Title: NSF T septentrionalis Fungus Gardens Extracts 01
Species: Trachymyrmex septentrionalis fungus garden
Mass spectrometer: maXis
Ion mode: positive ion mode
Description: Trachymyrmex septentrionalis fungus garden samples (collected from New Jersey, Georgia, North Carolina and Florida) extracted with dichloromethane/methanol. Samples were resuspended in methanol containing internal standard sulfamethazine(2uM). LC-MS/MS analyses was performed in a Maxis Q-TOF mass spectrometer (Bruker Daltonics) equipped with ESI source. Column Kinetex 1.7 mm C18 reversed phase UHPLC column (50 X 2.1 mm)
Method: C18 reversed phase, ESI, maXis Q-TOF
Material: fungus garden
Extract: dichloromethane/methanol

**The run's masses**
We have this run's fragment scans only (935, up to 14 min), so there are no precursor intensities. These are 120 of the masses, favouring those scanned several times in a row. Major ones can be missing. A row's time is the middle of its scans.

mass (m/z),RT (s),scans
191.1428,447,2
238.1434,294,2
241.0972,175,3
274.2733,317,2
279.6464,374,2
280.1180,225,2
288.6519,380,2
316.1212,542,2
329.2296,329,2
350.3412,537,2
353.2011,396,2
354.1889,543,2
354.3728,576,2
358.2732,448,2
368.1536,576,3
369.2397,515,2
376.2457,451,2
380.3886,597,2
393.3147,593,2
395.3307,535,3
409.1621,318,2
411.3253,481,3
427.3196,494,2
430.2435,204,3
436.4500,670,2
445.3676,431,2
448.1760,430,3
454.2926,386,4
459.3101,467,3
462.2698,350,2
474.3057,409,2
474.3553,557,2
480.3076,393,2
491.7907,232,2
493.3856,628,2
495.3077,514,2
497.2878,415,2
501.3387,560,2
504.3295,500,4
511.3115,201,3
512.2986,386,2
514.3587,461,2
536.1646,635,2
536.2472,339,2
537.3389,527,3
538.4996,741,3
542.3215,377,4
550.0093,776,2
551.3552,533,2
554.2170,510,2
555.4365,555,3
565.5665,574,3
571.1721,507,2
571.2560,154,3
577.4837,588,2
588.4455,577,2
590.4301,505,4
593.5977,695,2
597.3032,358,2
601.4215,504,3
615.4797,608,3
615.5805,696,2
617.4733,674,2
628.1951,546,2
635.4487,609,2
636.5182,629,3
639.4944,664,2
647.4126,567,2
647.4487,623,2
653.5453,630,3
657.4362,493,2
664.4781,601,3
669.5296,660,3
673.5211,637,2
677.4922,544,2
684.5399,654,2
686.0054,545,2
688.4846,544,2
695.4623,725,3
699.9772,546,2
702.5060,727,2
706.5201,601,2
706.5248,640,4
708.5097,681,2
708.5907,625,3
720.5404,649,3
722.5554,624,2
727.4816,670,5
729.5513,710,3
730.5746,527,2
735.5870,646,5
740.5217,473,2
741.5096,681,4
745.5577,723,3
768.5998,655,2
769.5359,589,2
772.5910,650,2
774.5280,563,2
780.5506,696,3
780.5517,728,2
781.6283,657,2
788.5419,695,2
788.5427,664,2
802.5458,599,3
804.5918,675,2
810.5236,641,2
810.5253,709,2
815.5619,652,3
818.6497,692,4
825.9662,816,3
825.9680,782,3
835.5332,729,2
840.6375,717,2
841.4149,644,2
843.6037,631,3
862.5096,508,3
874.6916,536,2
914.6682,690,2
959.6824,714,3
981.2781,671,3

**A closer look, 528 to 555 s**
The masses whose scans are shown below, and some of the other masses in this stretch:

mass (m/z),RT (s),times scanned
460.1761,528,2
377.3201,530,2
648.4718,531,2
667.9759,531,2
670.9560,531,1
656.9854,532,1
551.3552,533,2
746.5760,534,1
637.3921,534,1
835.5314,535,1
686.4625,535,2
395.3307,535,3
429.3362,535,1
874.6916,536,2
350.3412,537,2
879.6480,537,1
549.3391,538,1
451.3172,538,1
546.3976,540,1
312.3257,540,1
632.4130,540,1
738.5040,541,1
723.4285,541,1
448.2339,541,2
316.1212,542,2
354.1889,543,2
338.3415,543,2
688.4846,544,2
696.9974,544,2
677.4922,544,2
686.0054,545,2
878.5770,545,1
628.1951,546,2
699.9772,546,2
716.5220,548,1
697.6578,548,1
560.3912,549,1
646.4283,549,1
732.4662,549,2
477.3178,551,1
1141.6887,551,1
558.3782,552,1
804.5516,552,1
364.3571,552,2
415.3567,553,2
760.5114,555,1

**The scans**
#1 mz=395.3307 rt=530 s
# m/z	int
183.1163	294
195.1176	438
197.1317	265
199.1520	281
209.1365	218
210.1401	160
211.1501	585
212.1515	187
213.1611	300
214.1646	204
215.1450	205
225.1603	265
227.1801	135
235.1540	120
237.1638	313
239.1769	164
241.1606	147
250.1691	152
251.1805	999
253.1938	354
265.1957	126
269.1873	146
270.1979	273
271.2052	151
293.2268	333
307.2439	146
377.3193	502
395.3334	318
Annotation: Ion formula probably C28H43O+.

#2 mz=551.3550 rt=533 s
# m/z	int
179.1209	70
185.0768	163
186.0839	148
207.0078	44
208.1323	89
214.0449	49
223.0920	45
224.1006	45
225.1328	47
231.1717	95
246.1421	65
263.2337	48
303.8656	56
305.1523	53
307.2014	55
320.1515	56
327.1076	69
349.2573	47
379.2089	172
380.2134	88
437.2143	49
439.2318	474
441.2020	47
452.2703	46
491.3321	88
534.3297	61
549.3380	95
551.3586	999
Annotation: Candidate ion formulas, none certain: C30H48N4NaO4+ 0.08. Mass differences fit NH3 to 534.3297, C2H4O2 to 491.3321.

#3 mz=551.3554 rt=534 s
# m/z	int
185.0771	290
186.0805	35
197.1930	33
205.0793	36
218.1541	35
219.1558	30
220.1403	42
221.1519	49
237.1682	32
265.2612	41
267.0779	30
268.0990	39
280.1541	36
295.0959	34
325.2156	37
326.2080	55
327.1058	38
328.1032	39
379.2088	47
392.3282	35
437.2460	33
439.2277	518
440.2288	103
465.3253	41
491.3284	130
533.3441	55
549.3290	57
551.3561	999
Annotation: Ion formula probably C29H52NaO8+. A better scan would help confirm this. Estimated probability 0.79.
Annotated peaks: 551.3561: C29H52NaO8+ (precursor); 533.3441: C29H50NaO7+ (H2O lost); 439.2277: C21H36NaO8+; 379.2088: C19H32NaO6+; 327.1058: C13H20NaO8+; 326.2080: C18H30O5+•; 221.1519: C12H22NaO2+

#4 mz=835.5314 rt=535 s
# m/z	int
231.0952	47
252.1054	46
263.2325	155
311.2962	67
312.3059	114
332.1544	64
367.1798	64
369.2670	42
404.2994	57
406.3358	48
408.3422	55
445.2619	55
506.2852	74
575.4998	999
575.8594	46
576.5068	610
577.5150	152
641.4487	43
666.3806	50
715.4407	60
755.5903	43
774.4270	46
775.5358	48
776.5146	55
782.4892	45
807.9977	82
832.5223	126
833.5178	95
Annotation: Ion formula probably C43H80O13P+.

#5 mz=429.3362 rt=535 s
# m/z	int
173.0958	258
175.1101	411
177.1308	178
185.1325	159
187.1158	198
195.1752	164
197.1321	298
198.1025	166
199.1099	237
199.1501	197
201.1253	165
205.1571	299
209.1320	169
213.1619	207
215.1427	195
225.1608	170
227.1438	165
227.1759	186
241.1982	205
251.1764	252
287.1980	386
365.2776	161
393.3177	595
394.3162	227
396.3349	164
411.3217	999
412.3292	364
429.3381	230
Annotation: Ion formula probably C28H45O3+.

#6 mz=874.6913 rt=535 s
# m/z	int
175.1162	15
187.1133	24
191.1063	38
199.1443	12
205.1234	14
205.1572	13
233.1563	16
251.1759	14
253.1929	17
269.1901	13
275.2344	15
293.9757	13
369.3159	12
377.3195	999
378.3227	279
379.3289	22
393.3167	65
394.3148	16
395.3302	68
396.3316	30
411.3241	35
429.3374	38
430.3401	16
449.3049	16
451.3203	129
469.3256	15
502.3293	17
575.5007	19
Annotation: Ion formula probably C56H92NO6+. Estimated probability 0.53.
Annotated peaks: 451.3203: C30H43O3+; 395.3302: C28H43O+; 393.3167: C28H41O+; 377.3195: C28H41+

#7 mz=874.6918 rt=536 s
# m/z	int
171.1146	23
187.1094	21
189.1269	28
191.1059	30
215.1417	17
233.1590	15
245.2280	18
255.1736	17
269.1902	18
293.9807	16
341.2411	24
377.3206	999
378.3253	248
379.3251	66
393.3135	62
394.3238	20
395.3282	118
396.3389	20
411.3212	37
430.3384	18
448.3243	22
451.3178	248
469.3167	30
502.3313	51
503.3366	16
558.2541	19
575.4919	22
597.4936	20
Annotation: Ion formula probably C56H92NO6+. Estimated probability 0.53.
Annotated peaks: 502.3313: C33H44NO3+; 393.3135: C28H41O+; 377.3206: C28H41+

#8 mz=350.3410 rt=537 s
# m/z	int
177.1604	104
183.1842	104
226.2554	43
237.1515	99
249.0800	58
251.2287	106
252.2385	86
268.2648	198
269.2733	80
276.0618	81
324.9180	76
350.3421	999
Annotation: Ion formula probably C23H44NO+. A better scan would help confirm this.

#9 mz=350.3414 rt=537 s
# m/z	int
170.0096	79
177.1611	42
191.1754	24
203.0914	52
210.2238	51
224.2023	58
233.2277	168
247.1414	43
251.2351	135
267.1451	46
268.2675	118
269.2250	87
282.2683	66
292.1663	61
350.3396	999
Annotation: Ion formula probably C23H44NO+. A better scan would help confirm this.

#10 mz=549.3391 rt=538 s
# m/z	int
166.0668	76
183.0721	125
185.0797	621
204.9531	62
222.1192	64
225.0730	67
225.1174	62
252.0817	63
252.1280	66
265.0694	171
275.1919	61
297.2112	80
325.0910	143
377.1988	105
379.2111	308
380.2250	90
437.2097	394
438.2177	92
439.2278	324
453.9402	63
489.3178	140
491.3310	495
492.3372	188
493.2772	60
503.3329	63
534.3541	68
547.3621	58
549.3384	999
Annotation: Mass differences fit CH2O2 to 503.3329, C2H4O2 to 489.3178.

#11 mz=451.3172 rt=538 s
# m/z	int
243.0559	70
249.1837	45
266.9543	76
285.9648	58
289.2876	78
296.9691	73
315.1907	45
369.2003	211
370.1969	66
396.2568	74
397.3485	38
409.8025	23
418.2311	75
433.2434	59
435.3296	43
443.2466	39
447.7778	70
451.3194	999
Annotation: Ion formula probably C28H44NaO3+. This ion alone may not settle the call.

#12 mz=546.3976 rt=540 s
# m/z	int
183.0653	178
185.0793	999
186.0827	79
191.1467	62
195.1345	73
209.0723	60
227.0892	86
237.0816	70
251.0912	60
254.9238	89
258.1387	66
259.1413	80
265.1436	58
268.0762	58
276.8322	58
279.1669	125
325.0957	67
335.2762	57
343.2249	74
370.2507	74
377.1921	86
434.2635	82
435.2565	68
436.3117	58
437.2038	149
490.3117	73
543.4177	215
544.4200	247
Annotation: Ion formula probably C29H56NO8+. This ion alone may not settle the call.

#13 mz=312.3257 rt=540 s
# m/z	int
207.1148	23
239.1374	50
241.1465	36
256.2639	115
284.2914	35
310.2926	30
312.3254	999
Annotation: Ion formula probably C20H42NO+.

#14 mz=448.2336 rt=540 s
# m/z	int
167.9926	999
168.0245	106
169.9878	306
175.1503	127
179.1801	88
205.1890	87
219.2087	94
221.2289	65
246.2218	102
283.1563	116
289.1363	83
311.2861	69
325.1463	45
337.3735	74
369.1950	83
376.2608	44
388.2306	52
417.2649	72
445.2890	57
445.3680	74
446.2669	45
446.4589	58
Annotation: C25H38NO2S2+; most likely C25H37NO2S2 as [M+H]+. No structure assigned. A better scan would help confirm this. Estimated probability 0.73.
Structure candidates for C25H37NO2S2 [M+H]+, most likely first: CCCCCCC(O)CC=CCCCCCCCC(=O)Sc1nc2ccccc2s1 (in silico), p=0.14; none of these, p=0.86
Annotated peaks: 388.2306: C23H34NO2S+ (C2H4S lost); 283.1563: C18H21NO2+•; 246.2218: C17H28N+; 179.1801: C13H23+; 168.0245: C8H8O2S+•; 167.9926: C7H6NS2+

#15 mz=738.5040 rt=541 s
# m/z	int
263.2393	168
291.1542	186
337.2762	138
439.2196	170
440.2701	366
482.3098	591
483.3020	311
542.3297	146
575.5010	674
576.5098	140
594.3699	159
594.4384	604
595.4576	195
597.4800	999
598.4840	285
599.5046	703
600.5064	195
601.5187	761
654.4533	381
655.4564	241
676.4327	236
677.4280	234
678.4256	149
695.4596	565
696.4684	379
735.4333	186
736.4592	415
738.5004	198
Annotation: Ion formula probably C39H74NNaO8P+. Estimated probability 0.57. Class: Glycerophospholipids.
Annotated peaks: 738.5004: C39H74NNaO8P+ (precursor); 695.4596: C37H69NaO8P+ (C2H5N lost); 440.2701: C24H41O5P+•; 439.2196: C21H37NaO6P+; 337.2762: C24H35N+•

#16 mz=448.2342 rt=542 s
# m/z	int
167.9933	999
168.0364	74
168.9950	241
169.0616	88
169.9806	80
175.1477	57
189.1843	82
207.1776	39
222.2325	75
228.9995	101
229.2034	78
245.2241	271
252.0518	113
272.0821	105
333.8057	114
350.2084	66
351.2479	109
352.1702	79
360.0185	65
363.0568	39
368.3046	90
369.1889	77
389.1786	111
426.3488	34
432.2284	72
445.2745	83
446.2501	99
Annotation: C25H38NO2S2+; most likely C25H37NO2S2 as [M+H]+. No structure assigned. A better scan would help confirm this. Estimated probability 0.73.
Structure candidates for C25H37NO2S2 [M+H]+, most likely first: CCCCCCC(O)CC=CCCCCCCCC(=O)Sc1nc2ccccc2s1 (in silico), p=0.14; none of these, p=0.86
Annotated peaks: 369.1889: C23H29O2S+; 252.0518: C12H14NOS2+; 189.1843: C11H25O2+; 175.1477: C13H19+; 167.9933: C7H6NS2+

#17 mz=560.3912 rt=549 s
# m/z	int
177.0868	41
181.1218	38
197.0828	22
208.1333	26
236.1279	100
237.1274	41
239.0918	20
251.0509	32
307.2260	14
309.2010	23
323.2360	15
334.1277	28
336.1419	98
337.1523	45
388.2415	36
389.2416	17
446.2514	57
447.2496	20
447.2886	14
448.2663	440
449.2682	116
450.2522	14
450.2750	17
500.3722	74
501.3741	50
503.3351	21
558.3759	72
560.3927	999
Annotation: C31H55NNaO6+; most likely C31H55NO6 as [M+Na]+. No structure assigned. A better scan would help confirm this. Estimated probability 0.75.
Annotated peaks: 560.3927: C31H55NNaO6+ (precursor); 503.3351: C28H48NaO6+ (C3H7N lost); 448.2663: C23H39NNaO6+; 446.2514: C23H37NNaO6+; 336.1419: C15H23NNaO6+; 239.0918: C12H15O5+; 237.1274: C17H17O+; 236.1279: C13H18NO3+; 208.1333: C12H18NO2+; 181.1218: C11H17O2+

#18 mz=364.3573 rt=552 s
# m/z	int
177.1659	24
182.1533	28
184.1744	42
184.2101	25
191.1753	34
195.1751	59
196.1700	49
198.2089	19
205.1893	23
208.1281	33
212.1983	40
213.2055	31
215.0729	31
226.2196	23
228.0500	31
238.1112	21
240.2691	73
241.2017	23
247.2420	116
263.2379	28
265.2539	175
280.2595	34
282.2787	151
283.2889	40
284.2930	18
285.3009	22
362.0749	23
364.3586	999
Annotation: Ion formula probably C24H46NO+. A better scan would help confirm this.

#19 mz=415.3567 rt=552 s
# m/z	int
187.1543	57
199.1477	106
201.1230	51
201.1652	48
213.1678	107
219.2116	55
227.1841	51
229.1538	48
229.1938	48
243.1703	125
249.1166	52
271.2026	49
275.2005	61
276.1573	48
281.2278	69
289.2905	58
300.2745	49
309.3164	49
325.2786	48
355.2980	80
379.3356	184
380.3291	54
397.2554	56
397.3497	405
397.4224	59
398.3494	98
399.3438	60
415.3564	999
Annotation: Ion formula probably C28H47O2+.

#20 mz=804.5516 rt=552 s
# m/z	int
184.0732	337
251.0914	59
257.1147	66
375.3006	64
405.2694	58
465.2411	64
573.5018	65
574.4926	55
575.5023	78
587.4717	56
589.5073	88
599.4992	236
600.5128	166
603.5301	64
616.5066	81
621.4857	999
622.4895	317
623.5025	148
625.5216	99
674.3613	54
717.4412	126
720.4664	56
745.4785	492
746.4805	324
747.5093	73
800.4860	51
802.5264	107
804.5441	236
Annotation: A weak lead: PC 36:4, C44H80NO8P, [M+Na]+. Estimated probability 0.50.
Annotated peaks: 804.5441: C44H80NNaO8P+ (precursor); 745.4785: C41H71NaO8P+ (C3H9N lost); 603.5301: C37H72NaO4+; 599.4992: C37H68NaO4+; 465.2411: C25H38O6P+; 251.0914: C13H15O5+

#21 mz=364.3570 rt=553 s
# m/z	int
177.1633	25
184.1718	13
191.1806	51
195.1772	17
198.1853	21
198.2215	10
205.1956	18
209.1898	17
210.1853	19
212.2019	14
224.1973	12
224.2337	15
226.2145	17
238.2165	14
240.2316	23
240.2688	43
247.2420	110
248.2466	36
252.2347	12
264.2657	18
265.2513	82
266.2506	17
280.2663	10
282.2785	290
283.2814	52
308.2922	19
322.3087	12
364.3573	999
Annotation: A weak lead: FA 18:1 amide of cyclohexylamine, C24H45NO, [M+H]+. Estimated probability 0.50.
Annotated peaks: 364.3573: C24H46NO+ (precursor); 322.3087: C21H40NO+ (C3H6 lost); 282.2785: C18H36NO+ (C6H10 lost); 265.2513: C18H33O+ (C6H13N lost); 247.2420: C18H31+; 240.2688: C16H34N+; 240.2316: C15H30NO+; 238.2165: C15H28NO+; 210.1853: C13H24NO+; 209.1898: C14H25O+; 205.1956: C15H25+; 198.1853: C12H24NO+; 177.1633: C13H21+

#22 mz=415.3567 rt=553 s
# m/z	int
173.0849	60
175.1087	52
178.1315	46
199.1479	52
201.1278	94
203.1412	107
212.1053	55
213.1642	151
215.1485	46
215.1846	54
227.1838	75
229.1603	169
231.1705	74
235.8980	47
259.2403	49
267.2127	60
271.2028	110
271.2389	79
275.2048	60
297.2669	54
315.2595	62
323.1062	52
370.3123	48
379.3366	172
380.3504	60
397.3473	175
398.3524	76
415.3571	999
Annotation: Composition C28H47O2+; not identified further.

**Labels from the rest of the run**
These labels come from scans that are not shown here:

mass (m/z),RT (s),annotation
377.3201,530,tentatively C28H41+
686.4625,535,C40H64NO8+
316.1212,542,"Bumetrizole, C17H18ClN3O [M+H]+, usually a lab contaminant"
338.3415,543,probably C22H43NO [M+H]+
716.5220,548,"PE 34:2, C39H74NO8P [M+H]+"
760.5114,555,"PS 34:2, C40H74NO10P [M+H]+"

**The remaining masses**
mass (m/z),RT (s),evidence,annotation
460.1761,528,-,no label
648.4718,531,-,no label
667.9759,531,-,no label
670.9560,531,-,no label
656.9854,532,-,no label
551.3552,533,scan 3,tentatively C29H52NaO8+
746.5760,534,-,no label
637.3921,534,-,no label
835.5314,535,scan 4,tentatively C43H80O13P+
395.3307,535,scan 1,tentatively C28H43O+
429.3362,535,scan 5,tentatively C28H45O3+
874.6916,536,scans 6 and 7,tentatively C56H92NO6+
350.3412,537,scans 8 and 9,tentatively C23H44NO+
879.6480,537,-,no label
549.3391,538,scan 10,no label
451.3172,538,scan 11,tentatively C28H44NaO3+
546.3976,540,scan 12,tentatively C29H56NO8+
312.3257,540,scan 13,tentatively C20H42NO+
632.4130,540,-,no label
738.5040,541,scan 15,tentatively C39H74NNaO8P+
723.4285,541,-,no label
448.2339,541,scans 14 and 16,probably C25H37NO2S2 [M+H]+
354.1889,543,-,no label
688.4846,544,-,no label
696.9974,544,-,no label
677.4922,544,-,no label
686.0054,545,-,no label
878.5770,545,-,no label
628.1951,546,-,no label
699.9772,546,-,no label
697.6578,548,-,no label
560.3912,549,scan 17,probably C31H55NO6 [M+Na]+
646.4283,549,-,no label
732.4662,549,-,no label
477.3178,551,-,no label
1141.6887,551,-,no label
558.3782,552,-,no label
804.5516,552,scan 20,"tentatively PC 36:4, C44H80NO8P [M+Na]+"
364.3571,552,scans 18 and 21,"tentatively FA 18:1 amide of cyclohexylamine, C24H45NO [M+H]+, usually a lab contaminant"
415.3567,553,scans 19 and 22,tentatively C28H47O2+